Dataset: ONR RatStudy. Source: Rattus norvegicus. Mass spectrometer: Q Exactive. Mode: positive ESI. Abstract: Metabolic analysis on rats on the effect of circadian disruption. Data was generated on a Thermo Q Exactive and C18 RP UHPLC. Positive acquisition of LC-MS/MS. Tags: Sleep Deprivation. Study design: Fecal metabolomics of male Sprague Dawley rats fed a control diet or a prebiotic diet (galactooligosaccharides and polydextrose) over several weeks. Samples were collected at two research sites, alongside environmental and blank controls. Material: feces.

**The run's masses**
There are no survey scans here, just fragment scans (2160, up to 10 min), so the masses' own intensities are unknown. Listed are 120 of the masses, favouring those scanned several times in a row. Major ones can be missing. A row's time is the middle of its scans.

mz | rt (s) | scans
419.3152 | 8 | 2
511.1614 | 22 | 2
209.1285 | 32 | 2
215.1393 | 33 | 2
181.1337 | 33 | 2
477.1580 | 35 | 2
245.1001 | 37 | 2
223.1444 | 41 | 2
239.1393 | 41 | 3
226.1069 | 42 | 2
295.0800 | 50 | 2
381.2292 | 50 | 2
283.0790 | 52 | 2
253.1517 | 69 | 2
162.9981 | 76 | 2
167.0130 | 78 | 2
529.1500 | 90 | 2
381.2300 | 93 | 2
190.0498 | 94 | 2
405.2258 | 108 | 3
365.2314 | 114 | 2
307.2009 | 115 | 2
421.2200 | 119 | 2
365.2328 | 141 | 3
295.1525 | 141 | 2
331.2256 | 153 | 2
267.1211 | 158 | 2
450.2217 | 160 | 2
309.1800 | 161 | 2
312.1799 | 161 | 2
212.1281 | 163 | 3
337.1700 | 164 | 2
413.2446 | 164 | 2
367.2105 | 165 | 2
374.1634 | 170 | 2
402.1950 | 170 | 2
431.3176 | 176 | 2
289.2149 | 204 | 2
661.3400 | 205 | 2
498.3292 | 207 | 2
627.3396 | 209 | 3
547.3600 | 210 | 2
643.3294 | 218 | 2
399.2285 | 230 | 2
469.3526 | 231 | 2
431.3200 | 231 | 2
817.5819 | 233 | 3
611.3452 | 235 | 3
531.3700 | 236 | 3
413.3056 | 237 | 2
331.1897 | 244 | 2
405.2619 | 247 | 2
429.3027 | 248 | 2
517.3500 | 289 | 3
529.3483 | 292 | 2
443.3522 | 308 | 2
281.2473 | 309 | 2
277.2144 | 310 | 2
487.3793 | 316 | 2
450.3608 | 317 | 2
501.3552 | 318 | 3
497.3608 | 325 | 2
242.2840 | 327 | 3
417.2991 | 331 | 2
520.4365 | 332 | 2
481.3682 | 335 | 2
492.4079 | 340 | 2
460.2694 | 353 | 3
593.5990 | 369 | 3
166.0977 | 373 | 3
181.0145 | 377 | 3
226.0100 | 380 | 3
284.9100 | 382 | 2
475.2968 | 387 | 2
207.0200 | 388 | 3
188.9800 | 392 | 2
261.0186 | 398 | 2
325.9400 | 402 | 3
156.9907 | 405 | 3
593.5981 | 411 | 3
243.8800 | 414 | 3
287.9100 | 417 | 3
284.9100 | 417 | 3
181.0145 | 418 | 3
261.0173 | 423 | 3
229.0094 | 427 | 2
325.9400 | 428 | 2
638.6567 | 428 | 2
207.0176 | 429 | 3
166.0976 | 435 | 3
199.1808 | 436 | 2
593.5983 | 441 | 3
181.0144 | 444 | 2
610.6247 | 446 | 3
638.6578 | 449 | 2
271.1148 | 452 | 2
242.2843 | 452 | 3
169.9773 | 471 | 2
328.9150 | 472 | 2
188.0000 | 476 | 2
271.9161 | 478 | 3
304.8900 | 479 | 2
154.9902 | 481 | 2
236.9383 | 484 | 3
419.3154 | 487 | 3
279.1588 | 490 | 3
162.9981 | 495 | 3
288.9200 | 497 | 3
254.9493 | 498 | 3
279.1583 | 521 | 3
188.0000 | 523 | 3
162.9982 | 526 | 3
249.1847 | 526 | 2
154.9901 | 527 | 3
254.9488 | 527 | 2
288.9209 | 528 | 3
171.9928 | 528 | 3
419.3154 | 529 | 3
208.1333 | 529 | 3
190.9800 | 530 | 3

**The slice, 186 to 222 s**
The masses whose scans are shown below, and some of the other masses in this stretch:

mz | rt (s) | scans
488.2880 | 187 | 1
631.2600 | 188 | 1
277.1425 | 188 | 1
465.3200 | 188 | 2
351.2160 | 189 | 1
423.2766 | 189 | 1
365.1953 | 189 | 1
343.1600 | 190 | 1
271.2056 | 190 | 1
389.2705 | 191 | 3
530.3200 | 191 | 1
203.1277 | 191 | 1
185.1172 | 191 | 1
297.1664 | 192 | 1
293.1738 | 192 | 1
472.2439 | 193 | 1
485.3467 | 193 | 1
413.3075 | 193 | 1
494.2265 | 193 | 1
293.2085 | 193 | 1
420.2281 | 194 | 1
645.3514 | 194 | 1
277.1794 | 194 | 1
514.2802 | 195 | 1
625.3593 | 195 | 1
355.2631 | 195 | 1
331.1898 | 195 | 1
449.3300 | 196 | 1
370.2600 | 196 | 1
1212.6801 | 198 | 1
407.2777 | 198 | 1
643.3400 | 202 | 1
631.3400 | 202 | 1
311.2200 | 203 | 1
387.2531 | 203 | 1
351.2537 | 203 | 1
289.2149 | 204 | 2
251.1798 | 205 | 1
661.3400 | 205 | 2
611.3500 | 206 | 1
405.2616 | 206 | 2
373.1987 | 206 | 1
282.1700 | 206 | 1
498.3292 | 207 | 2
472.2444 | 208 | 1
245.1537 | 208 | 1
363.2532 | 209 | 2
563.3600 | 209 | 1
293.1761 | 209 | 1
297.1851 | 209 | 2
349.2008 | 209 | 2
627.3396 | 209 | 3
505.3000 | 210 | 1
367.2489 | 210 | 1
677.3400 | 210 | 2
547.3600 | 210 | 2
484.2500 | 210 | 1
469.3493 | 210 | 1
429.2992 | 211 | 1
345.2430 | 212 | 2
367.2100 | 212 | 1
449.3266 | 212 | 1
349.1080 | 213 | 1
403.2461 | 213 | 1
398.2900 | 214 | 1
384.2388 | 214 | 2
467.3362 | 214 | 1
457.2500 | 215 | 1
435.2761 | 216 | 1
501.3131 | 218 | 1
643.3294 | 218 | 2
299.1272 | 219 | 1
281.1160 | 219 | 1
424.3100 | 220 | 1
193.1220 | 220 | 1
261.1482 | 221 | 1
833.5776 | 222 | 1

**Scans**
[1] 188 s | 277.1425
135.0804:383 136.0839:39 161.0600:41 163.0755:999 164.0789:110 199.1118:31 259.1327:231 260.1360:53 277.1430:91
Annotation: Ion formula C16H21O4+; adduct and structure open.
Annotated peaks: 135.0804 C9H11O+; 161.0600 C10H9O2+; 163.0755 C10H11O2+; 259.1327 C16H19O3+; 277.1430 C16H21O4+ precursor

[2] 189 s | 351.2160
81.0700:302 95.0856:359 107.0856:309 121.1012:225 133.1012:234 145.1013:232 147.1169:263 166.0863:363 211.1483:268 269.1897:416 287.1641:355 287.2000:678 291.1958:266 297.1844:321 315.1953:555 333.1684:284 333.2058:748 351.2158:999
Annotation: Ion formula C20H31O5+; adduct and structure open.
Annotated peaks: 81.0700 C6H9+; 95.0856 C7H11+; 107.0856 C8H11+; 121.1012 C9H13+; 133.1012 C10H13+; 145.1013 C11H13+; 147.1169 C11H15+; 269.1897 C19H25O+; 287.1641 C18H23O3+; 287.2000 C19H27O2+; 291.1958 C18H27O3+; 297.1844 C20H25O2+; 315.1953 C20H27O3+; 333.2058 C20H29O4+; 351.2158 C20H31O5+ precursor

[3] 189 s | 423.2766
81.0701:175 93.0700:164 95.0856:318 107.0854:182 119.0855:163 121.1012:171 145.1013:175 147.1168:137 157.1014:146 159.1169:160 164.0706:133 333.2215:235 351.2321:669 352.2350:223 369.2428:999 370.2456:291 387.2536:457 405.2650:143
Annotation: Likely formula C24H38O6 ([M+H]+, ion C24H39O6+). Likely class: Steroids and steroid derivatives.
Annotated peaks: 81.0701 C6H9+; 93.0700 C7H9+; 95.0856 C7H11+; 107.0854 C8H11+; 119.0855 C9H11+; 121.1012 C9H13+; 145.1013 C11H13+; 147.1168 C11H15+; 157.1014 C12H13+; 159.1169 C12H15+; 333.2215 C24H29O+; 351.2321 C24H31O2+; 369.2428 C24H33O3+; 387.2536 C24H35O4+; 405.2650 C24H37O5+
Chance of each structure for C24H38O6 [M+H]+: CC(CCC(=O)O)C1CCC2C3C(=O)C(O)C4CC(O)CCC4(C)C3CC(O)C12C (9%); CC(CCC(=O)O)C1CCC2C3C(O)CC4CC(O)CCC4(C)C3C(=O)C(O)C12C (8%); other (83%)

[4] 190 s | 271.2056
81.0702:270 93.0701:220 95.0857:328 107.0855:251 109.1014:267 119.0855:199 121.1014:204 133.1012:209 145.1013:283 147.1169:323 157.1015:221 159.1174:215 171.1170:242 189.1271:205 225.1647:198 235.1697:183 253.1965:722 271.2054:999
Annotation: Ion formula C19H27O+; adduct and structure open. Likely class: Steroids and steroid derivatives.
Annotated peaks: 81.0702 C6H9+; 93.0701 C7H9+; 95.0857 C7H11+; 107.0855 C8H11+; 109.1014 C8H13+; 119.0855 C9H11+; 121.1014 C9H13+; 133.1012 C10H13+; 145.1013 C11H13+; 147.1169 C11H15+; 157.1015 C12H13+; 159.1174 C12H15+; 171.1170 C13H15+; 189.1271 C13H17O+; 225.1647 C17H21+; 253.1965 C19H25+; 271.2054 C19H27O+ precursor

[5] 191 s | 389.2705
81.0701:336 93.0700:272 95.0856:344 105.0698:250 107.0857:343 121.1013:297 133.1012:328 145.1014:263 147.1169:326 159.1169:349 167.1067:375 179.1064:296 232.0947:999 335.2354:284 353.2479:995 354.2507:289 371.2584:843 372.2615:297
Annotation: Tentative composition C24H37O4+. Likely class: Steroids and steroid derivatives.
Annotated peaks: 81.0701 C6H9+; 93.0700 C7H9+; 95.0856 C7H11+; 105.0698 C8H9+; 107.0857 C8H11+; 121.1013 C9H13+; 133.1012 C10H13+; 145.1014 C11H13+; 147.1169 C11H15+; 159.1169 C12H15+; 167.1067 C10H15O2+; 179.1064 C11H15O2+; 335.2354 C24H31O+; 353.2479 C24H33O2+; 371.2584 C24H35O3+

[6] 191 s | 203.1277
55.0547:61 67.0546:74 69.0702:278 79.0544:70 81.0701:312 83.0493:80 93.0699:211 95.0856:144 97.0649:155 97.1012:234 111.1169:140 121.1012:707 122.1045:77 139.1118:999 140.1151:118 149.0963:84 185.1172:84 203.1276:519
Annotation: C10H18O4, seen as [M+H]+. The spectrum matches Sebacic acid, O=C(O)CCCCCCCCC(=O)O (MSI level 2). (Lipids and lipid-like molecules > Fatty Acyls).
Annotated peaks: 55.0547 C4H7+; 67.0546 C5H7+; 69.0702 C5H9+; 79.0544 C6H7+; 81.0701 C6H9+; 83.0493 C5H7O+; 93.0699 C7H9+; 95.0856 C7H11+; 97.0649 C6H9O+; 97.1012 C7H13+; 111.1169 C8H15+; 121.1012 C9H13+; 139.1118 C9H15O+; 149.0963 C10H13O+; 203.1276 C10H19O4+ precursor

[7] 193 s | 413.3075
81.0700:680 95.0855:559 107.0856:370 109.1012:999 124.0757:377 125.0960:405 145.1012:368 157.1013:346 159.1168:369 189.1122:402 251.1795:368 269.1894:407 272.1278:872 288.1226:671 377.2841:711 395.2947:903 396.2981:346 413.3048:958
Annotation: Ion formula C27H41O3+; adduct and structure open. Possibly formed in the source.
Annotated peaks: 81.0700 C6H9+; 95.0855 C7H11+; 107.0856 C8H11+; 109.1012 C8H13+; 125.0960 C8H13O+; 145.1012 C11H13+; 157.1013 C12H13+; 159.1168 C12H15+; 251.1795 C19H23+; 269.1894 C19H25O+; 377.2841 C27H37O+; 395.2947 C27H39O2+; 413.3048 C27H41O3+ precursor

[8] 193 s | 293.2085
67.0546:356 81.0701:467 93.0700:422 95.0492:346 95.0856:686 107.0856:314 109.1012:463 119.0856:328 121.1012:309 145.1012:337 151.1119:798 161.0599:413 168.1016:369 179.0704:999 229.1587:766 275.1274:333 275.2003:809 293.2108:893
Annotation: Ion formula C18H29O3+; adduct and structure open.
Annotated peaks: 67.0546 C5H7+; 81.0701 C6H9+; 93.0700 C7H9+; 95.0492 C6H7O+; 95.0856 C7H11+; 107.0856 C8H11+; 109.1012 C8H13+; 119.0856 C9H11+; 121.1012 C9H13+; 145.1012 C11H13+; 151.1119 C10H15O+; 161.0599 C10H9O2+; 179.0704 C10H11O3+; 229.1587 C16H21O+; 275.2003 C18H27O2+; 293.2108 C18H29O3+ precursor

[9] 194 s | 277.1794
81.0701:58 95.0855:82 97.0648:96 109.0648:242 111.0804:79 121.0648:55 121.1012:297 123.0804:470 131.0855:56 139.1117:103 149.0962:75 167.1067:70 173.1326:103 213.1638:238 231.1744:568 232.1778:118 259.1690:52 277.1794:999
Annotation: Ion formula C17H25O3+; adduct and structure open.
Annotated peaks: 81.0701 C6H9+; 95.0855 C7H11+; 97.0648 C6H9O+; 109.0648 C7H9O+; 111.0804 C7H11O+; 121.0648 C8H9O+; 121.1012 C9H13+; 123.0804 C8H11O+; 131.0855 C10H11+; 139.1117 C9H15O+; 149.0962 C10H13O+; 167.1067 C10H15O2+; 173.1326 C13H17+; 213.1638 C16H21+; 231.1744 C16H23O+; 259.1690 C17H23O2+; 277.1794 C17H25O3+ precursor

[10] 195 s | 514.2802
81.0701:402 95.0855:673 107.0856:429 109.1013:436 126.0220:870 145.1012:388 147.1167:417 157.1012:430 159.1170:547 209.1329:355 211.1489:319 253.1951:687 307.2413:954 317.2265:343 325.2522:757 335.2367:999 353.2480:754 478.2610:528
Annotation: Likely formula C26H43NO7S ([M+H]+, ion C26H44NO7S+). Likely class: Steroids and steroid derivatives.
Annotated peaks: 81.0701 C6H9+; 95.0855 C7H11+; 107.0856 C8H11+; 109.1013 C8H13+; 126.0220 C2H8NO3S+; 145.1012 C11H13+; 147.1167 C11H15+; 157.1012 C12H13+; 159.1170 C12H15+; 209.1329 C16H17+; 211.1489 C16H19+; 253.1951 C19H25+; 307.2413 C23H31+; 317.2265 C24H29+; 325.2522 C23H33O+; 335.2367 C24H31O+; 353.2480 C24H33O2+; 478.2610 C26H40NO5S+
Chance of each structure for C26H43NO7S [M+H]+: CC(=CCC(=O)NCCS(=O)(=O)O)C1CCC2C3C(O)C(O)C4CC(O)CCC4(C)C3CCC12C (in silico) (20%); CC(C=CC(=O)NCCS(=O)(=O)O)C1CCC2C3C(O)CC4CC(O)CCC4(C)C3CC(O)C12C (in silico) (3%); other (77%)

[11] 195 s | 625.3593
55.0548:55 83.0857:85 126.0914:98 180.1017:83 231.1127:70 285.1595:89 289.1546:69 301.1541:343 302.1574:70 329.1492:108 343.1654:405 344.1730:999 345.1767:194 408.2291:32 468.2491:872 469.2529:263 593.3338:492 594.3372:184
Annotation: Likely formula C34H48N4O7 ([M+H]+, ion C34H49N4O7+). Likely class: Tetrapyrroles and derivatives.
Annotated peaks: 55.0548 C4H7+; 83.0857 C6H11+; 126.0914 C7H12NO+; 180.1017 C10H14NO2+; 231.1127 C13H15N2O2+; 285.1595 C17H21N2O2+; 289.1546 C16H21N2O3+; 301.1541 C17H21N2O3+; 329.1492 C18H21N2O4+; 343.1654 C19H23N2O4+; 344.1730 C19H24N2O4+•; 468.2491 C26H34N3O5+; 593.3338 C33H45N4O6+

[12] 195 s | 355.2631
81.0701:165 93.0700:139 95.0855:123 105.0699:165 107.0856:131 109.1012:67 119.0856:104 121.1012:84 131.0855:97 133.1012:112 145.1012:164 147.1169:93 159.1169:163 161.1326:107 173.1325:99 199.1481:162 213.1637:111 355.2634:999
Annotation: Ion formula C24H35O2+; adduct and structure open. Likely class: Steroids and steroid derivatives.
Annotated peaks: 81.0701 C6H9+; 93.0700 C7H9+; 95.0855 C7H11+; 105.0699 C8H9+; 107.0856 C8H11+; 109.1012 C8H13+; 119.0856 C9H11+; 121.1012 C9H13+; 131.0855 C10H11+; 133.1012 C10H13+; 145.1012 C11H13+; 147.1169 C11H15+; 159.1169 C12H15+; 161.1326 C12H17+; 173.1325 C13H17+; 199.1481 C15H19+; 213.1637 C16H21+; 355.2634 C24H35O2+ precursor

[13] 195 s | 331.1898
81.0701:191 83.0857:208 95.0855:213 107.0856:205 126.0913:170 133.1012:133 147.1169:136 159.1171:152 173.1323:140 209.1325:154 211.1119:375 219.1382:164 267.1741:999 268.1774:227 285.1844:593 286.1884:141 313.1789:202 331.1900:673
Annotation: Likely formula C20H26O4 ([M+H]+, ion C20H27O4+).
Annotated peaks: 81.0701 C6H9+; 83.0857 C6H11+; 95.0855 C7H11+; 107.0856 C8H11+; 133.1012 C10H13+; 147.1169 C11H15+; 159.1171 C12H15+; 173.1323 C13H17+; 209.1325 C16H17+; 211.1119 C15H15O+; 219.1382 C14H19O2+; 267.1741 C19H23O+; 285.1844 C19H25O2+; 313.1789 C20H25O3+; 331.1900 C20H27O4+ precursor
Chance of each structure for C20H26O4 [M+H]+: 15-Hydroxy-7-oxodehydroabietic acid, CC(C)(O)c1ccc2c(c1)C(=O)CC1C(C)(C(=O)O)CCCC21C (17%); C=C1C(=O)C23CCC4C(C)(C(=O)O)CCCC4(C)C2=CCC1(O)C3 (9%); C=C(CO)c1ccc2c(c1)C(O)CC1C(C)(C(=O)O)CCCC21C (7%); C=C1C(=O)C23CC1CC=C2C1(C)CCCC(C)(C(=O)O)C1C(O)C3 (4%); other (63%)

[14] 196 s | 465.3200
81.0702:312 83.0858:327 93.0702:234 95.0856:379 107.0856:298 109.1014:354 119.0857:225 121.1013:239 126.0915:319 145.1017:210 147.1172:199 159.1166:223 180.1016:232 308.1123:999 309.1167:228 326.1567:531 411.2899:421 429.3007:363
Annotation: Likely formula C27H44O6 ([M+H]+, ion C27H45O6+).
Annotated peaks: 81.0702 C6H9+; 83.0858 C6H11+; 93.0702 C7H9+; 95.0856 C7H11+; 107.0856 C8H11+; 109.1014 C8H13+; 119.0857 C9H11+; 121.1013 C9H13+; 145.1017 C11H13+; 147.1172 C11H15+; 159.1166 C12H15+; 411.2899 C27H39O3+; 429.3007 C27H41O4+

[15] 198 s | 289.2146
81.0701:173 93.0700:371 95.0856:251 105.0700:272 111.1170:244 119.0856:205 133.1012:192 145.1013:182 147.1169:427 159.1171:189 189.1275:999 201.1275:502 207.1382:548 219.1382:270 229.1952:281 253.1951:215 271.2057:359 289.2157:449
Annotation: Ion formula C19H29O2+; adduct and structure open.
Annotated peaks: 81.0701 C6H9+; 93.0700 C7H9+; 95.0856 C7H11+; 105.0700 C8H9+; 111.1170 C8H15+; 119.0856 C9H11+; 133.1012 C10H13+; 145.1013 C11H13+; 147.1169 C11H15+; 159.1171 C12H15+; 189.1275 C13H17O+; 201.1275 C14H17O+; 207.1382 C13H19O2+; 219.1382 C14H19O2+; 229.1952 C17H25+; 253.1951 C19H25+; 271.2057 C19H27O+; 289.2157 C19H29O2+ precursor

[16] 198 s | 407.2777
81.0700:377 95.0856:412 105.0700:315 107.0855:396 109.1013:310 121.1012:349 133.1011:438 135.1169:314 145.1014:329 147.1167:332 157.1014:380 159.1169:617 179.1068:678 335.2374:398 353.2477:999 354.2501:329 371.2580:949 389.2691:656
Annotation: Likely formula C24H38O5 ([M+H]+, ion C24H39O5+). Likely class: Steroids and steroid derivatives.
Annotated peaks: 81.0700 C6H9+; 95.0856 C7H11+; 105.0700 C8H9+; 107.0855 C8H11+; 109.1013 C8H13+; 121.1012 C9H13+; 133.1011 C10H13+; 135.1169 C10H15+; 145.1014 C11H13+; 147.1167 C11H15+; 157.1014 C12H13+; 159.1169 C12H15+; 179.1068 C11H15O2+; 335.2374 C24H31O+; 353.2477 C24H33O2+; 371.2580 C24H35O3+; 389.2691 C24H37O4+

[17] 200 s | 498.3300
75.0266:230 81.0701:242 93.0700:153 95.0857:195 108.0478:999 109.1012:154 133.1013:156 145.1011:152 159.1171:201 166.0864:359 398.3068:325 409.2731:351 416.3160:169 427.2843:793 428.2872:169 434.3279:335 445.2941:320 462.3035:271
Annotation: Small ions: 159.1171 C12H15+, 145.1011 C11H13+, 133.1013 C10H13+, 109.1012 C8H13+, 95.0857 C7H11+, 93.0700 C7H9+, 81.0701 C6H9+.

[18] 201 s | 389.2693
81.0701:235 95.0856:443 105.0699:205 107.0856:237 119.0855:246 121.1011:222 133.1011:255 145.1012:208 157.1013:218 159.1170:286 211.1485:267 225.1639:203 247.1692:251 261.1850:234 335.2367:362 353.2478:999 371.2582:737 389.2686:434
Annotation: Likely formula C24H40O6 ([M+H-2H2O]+, ion C24H37O4+). Likely class: Steroids and steroid derivatives.
Annotated peaks: 81.0701 C6H9+; 95.0856 C7H11+; 105.0699 C8H9+; 107.0856 C8H11+; 119.0855 C9H11+; 121.1011 C9H13+; 133.1011 C10H13+; 145.1012 C11H13+; 157.1013 C12H13+; 159.1170 C12H15+; 211.1485 C16H19+; 225.1639 C17H21+; 247.1692 C16H23O2+; 261.1850 C17H25O2+; 335.2367 C24H31O+; 353.2478 C24H33O2+; 371.2582 C24H35O3+; 389.2686 C24H37O4+ precursor
Chance of each structure: 3beta,7alpha,12alpha-Trihydroxychol-5-en-24-oic Acid, CC(CCC(=O)O)C1CCC2C3C(O)C=C4CC(O)CCC4(C)C3CC(O)C12C as [M+H-H2O]+ (11%); CC(CCC(=O)O)C1CCC2C3C(O)C(O)C4CC(O)CCC4(C)C3CC(O)C12C as [M+H-2H2O]+ (5%); CC(CCC(=O)O)C1CCC2C3C(=O)C(O)C4CC(O)CCC4(C)C3CCC12C as [M+H-H2O]+ (4%); other (80%)

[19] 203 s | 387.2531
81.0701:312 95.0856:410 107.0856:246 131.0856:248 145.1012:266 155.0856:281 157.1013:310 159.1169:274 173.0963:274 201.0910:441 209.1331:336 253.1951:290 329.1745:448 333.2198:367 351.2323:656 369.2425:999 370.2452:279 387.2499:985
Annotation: Tentative: Bufalin (C24H34O4, [M+H]+), CC12CCC(O)CC1CCC1C2CCC2(C)C(c3ccc(=O)oc3)CCC12O, or a close isomer. (Steroids and steroid derivatives).
Annotated peaks: 81.0701 C6H9+; 95.0856 C7H11+; 107.0856 C8H11+; 131.0856 C10H11+; 145.1012 C11H13+; 155.0856 C12H11+; 157.1013 C12H13+; 159.1169 C12H15+; 209.1331 C16H17+; 253.1951 C19H25+; 333.2198 C24H29O+; 351.2323 C24H31O2+; 369.2425 C24H33O3+; 387.2499 C24H35O4+ precursor

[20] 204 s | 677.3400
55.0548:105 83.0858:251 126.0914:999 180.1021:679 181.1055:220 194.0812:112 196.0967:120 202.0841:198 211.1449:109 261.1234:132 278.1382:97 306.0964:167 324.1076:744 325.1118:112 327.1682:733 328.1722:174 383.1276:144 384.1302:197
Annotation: Small ions: 83.0858 C6H11+, 55.0548 C4H7+.

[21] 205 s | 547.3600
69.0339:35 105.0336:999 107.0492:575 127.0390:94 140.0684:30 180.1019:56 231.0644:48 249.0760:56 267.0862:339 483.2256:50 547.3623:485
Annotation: Likely formula C30H52O7 ([M+Na]+, ion C30H52NaO7+). A better scan would help confirm this.
Annotated peaks: 105.0336 C7H5O+; 107.0492 C7H7O+; 127.0390 C6H7O3+; 231.0644 C13H11O4+; 249.0760 C13H13O5+; 267.0862 C13H15O6+; 547.3623 C30H52NaO7+ precursor

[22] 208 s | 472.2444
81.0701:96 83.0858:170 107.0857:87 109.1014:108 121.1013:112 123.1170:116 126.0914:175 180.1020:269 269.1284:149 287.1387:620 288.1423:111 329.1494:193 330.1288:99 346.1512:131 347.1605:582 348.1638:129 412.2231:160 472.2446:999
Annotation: Tentative composition C25H34N3O6+.
Annotated peaks: 81.0701 C6H9+; 83.0858 C6H11+; 107.0857 C8H11+; 109.1014 C8H13+; 121.1013 C9H13+; 123.1170 C9H15+; 126.0914 C7H12NO+; 180.1020 C10H14NO2+; 269.1284 C16H17N2O2+; 287.1387 C16H19N2O3+; 329.1494 C18H21N2O4+; 346.1512 C18H22N2O5+•; 347.1605 C18H23N2O5+; 412.2231 C23H30N3O4+; 472.2446 C25H34N3O6+ precursor

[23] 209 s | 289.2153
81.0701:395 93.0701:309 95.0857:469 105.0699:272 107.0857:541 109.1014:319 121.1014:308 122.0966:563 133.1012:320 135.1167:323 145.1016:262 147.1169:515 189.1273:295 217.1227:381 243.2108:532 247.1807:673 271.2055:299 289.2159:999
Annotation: Tentative composition C19H29O2+. A better scan would help confirm this.
Annotated peaks: 81.0701 C6H9+; 93.0701 C7H9+; 95.0857 C7H11+; 105.0699 C8H9+; 107.0857 C8H11+; 109.1014 C8H13+; 121.1014 C9H13+; 133.1012 C10H13+; 135.1167 C10H15+; 145.1016 C11H13+; 147.1169 C11H15+; 189.1273 C13H17O+; 217.1227 C14H17O2+; 243.2108 C18H27+; 271.2055 C19H27O+; 289.2159 C19H29O2+ precursor

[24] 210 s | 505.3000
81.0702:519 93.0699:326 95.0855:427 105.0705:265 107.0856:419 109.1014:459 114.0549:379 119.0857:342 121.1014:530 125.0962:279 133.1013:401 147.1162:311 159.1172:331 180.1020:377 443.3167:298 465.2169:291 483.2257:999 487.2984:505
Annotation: Small ions: 159.1172 C12H15+, 147.1162 C11H15+, 133.1013 C10H13+, 121.1014 C9H13+, 119.0857 C9H11+, 114.0549 C5H8NO2+, 109.1014 C8H13+, 107.0856 C8H11+, 105.0705 C8H9+, 95.0855 C7H11+, 93.0699 C7H9+, 81.0702 C6H9+.

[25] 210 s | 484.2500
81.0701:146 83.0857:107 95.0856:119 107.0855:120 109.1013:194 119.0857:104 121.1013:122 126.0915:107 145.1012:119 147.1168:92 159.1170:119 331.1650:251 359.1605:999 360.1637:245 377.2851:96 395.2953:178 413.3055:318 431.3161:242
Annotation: Small ions: 159.1170 C12H15+, 147.1168 C11H15+, 145.1012 C11H13+, 121.1013 C9H13+, 119.0857 C9H11+, 109.1013 C8H13+, 107.0855 C8H11+, 95.0856 C7H11+, 83.0857 C6H11+, 81.0701 C6H9+.

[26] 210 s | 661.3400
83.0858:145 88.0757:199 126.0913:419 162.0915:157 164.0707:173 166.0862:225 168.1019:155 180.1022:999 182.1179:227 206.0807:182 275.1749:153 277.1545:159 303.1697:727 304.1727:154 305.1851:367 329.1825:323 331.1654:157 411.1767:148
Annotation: Tentative composition C33H49N4O10+. A better scan would help confirm this.
Annotated peaks: 83.0858 C6H11+; 88.0757 C4H10NO+; 126.0913 C7H12NO+; 162.0915 C10H12NO+; 164.0707 C9H10NO2+; 166.0862 C9H12NO2+; 168.1019 C9H14NO2+; 180.1022 C10H14NO2+; 182.1179 C10H16NO2+; 206.0807 C11H12NO3+; 275.1749 C16H23N2O2+; 277.1545 C15H21N2O3+; 303.1697 C17H23N2O3+; 305.1851 C17H25N2O3+; 331.1654 C18H23N2O4+; 411.1767 C19H27N2O8+

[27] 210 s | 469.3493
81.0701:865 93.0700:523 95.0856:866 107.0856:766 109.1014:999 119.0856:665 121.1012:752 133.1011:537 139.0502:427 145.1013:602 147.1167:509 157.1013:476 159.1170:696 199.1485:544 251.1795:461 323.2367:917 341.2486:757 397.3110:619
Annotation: Tentative composition C27H49O6+. A better scan would help confirm this.
Annotated peaks: 81.0701 C6H9+; 93.0700 C7H9+; 95.0856 C7H11+; 107.0856 C8H11+; 109.1014 C8H13+; 119.0856 C9H11+; 121.1012 C9H13+; 133.1011 C10H13+; 145.1013 C11H13+; 147.1167 C11H15+; 157.1013 C12H13+; 159.1170 C12H15+; 199.1485 C15H19+; 251.1795 C19H23+; 397.3110 C27H41O2+

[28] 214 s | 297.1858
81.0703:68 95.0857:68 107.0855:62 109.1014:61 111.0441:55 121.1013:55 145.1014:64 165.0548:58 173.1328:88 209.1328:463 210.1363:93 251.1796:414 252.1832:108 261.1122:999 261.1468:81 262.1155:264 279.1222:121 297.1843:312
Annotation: Tentative composition C20H25O2+. Another ion of the same compound would help confirm this. Much of the strong signal is not assigned to this ion.

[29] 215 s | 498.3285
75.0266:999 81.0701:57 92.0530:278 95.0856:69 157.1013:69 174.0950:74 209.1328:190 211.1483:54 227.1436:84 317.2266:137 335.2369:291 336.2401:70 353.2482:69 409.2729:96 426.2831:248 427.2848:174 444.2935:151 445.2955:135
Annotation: Small ions: 157.1013 C12H13+, 95.0856 C7H11+, 81.0701 C6H9+.

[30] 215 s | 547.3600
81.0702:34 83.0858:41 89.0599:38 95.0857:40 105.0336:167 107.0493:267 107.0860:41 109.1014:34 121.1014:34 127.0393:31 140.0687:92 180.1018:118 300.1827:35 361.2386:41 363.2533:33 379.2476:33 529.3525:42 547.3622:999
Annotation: Likely formula C30H52O7 ([M+Na]+, ion C30H52NaO7+).
Annotated peaks: 81.0702 C6H9+; 83.0858 C6H11+; 95.0857 C7H11+; 105.0336 C7H5O+; 107.0493 C7H7O+; 107.0860 C8H11+; 109.1014 C8H13+; 121.1014 C9H13+; 127.0393 C6H7O3+; 361.2386 C22H33O4+; 363.2533 C22H35O4+; 529.3525 C30H50NaO6+; 547.3622 C30H52NaO7+ precursor

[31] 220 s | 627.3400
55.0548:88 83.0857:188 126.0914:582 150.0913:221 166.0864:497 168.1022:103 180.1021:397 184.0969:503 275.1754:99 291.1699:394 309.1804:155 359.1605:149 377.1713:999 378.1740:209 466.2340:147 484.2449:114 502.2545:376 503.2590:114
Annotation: Likely formula C33H46N4O8 ([M+H]+, ion C33H47N4O8+). Likely class: Tetrapyrroles and derivatives.
Annotated peaks: 55.0548 C4H7+; 83.0857 C6H11+; 126.0914 C7H12NO+; 150.0913 C9H12NO+; 166.0864 C9H12NO2+; 168.1022 C9H14NO2+; 180.1021 C10H14NO2+; 184.0969 C9H14NO3+; 275.1754 C16H23N2O2+; 291.1699 C16H23N2O3+; 309.1804 C16H25N2O4+; 359.1605 C19H23N2O5+; 377.1713 C19H25N2O6+; 466.2340 C26H32N3O5+; 484.2449 C26H34N3O6+; 502.2545 C26H36N3O7+

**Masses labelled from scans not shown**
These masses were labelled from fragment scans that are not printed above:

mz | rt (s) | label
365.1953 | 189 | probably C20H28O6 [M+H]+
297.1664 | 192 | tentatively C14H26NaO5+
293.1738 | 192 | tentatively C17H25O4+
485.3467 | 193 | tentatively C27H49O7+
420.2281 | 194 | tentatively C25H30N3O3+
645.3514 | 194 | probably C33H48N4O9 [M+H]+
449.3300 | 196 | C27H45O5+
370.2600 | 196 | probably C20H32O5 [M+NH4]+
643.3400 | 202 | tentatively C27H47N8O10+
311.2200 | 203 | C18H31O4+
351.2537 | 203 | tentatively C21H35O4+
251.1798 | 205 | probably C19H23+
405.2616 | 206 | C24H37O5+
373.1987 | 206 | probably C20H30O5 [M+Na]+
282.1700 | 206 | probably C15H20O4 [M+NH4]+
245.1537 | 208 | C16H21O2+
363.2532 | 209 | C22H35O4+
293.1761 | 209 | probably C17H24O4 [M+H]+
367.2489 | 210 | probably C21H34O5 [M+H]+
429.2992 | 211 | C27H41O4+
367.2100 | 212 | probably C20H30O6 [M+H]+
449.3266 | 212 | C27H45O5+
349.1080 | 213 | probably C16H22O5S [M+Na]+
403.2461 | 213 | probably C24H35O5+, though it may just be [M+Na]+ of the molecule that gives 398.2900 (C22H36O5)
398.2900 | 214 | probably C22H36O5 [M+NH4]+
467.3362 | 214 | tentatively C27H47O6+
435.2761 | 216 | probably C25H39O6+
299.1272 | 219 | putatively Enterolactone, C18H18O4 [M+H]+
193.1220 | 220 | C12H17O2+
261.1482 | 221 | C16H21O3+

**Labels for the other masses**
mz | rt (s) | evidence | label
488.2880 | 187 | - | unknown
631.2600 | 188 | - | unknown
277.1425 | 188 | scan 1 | C16H21O4+
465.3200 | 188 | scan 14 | probably C27H44O6 [M+H]+
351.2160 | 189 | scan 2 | C20H31O5+
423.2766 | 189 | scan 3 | probably C24H38O6 [M+H]+
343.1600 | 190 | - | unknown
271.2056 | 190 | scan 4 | C19H27O+
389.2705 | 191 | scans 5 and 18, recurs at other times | probably C24H40O6 [M+H-2H2O]+ (perhaps background, or a peak's tail)
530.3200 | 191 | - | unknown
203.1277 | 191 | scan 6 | putatively Sebacic acid, C10H18O4 [M+H]+
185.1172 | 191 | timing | probably [M+H-H2O]+ of the molecule that gives 203.1277 (putatively Sebacic acid)
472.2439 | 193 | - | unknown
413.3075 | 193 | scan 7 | C27H41O3+
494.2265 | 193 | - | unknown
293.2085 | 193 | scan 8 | C18H29O3+
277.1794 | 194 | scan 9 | C17H25O3+
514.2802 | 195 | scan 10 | probably C26H43NO7S [M+H]+
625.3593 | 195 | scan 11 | probably C34H48N4O7 [M+H]+
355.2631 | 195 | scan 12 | C24H35O2+
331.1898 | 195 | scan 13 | probably C20H26O4 [M+H]+
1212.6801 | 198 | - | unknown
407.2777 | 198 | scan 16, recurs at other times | probably C24H38O5 [M+H]+ (perhaps background, or a peak's tail)
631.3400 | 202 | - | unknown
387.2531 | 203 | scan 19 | tentatively Bufalin or an isomer, C24H34O4 [M+H]+
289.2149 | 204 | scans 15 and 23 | C19H29O2+
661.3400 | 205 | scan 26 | tentatively C33H49N4O10+
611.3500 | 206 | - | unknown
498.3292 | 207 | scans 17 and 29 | unknown
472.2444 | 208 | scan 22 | tentatively C25H34N3O6+
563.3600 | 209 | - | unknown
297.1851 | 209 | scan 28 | tentatively C20H25O2+ (the spectrum may be mixed)
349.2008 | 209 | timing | probably [M+H-H2O]+ of the molecule that gives 367.2100 (C20H30O6)
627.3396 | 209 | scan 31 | probably C33H46N4O8 [M+H]+
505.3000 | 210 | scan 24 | unknown
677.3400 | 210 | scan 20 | unknown
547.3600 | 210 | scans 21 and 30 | probably C30H52O7 [M+Na]+
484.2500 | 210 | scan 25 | unknown
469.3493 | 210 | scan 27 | tentatively C27H49O6+
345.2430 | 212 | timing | probably [M+H-2H2O]+ of the molecule that gives 398.2900 (C22H36O5)
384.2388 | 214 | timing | probably [M+NH4]+ of the molecule that gives 367.2100 (C20H30O6)
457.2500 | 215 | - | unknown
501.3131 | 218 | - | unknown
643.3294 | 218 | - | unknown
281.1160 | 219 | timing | probably [M+H-H2O]+ of the molecule that gives 299.1272 (putatively Enterolactone)
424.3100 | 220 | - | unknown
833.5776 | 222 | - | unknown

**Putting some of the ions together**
- At 191 s, 2 masses probably come from one molecule, putatively Sebacic acid (C10H18O4): 203.1277 [M+H]+ and 185.1172 [M+H-H2O]+.
- At 212 s, 3 masses probably come from one molecule, C20H30O6: 367.2100 [M+H]+, 384.2388 [M+NH4]+ and 349.2008 [M+H-H2O]+.
- At 214 s, 2 masses probably come from one molecule, C22H36O5: 398.2900 [M+NH4]+ and 345.2430 [M+H-2H2O]+.
- At 219 s, 2 masses probably come from one molecule, putatively Enterolactone (C18H18O4): 299.1272 [M+H]+ and 281.1160 [M+H-H2O]+.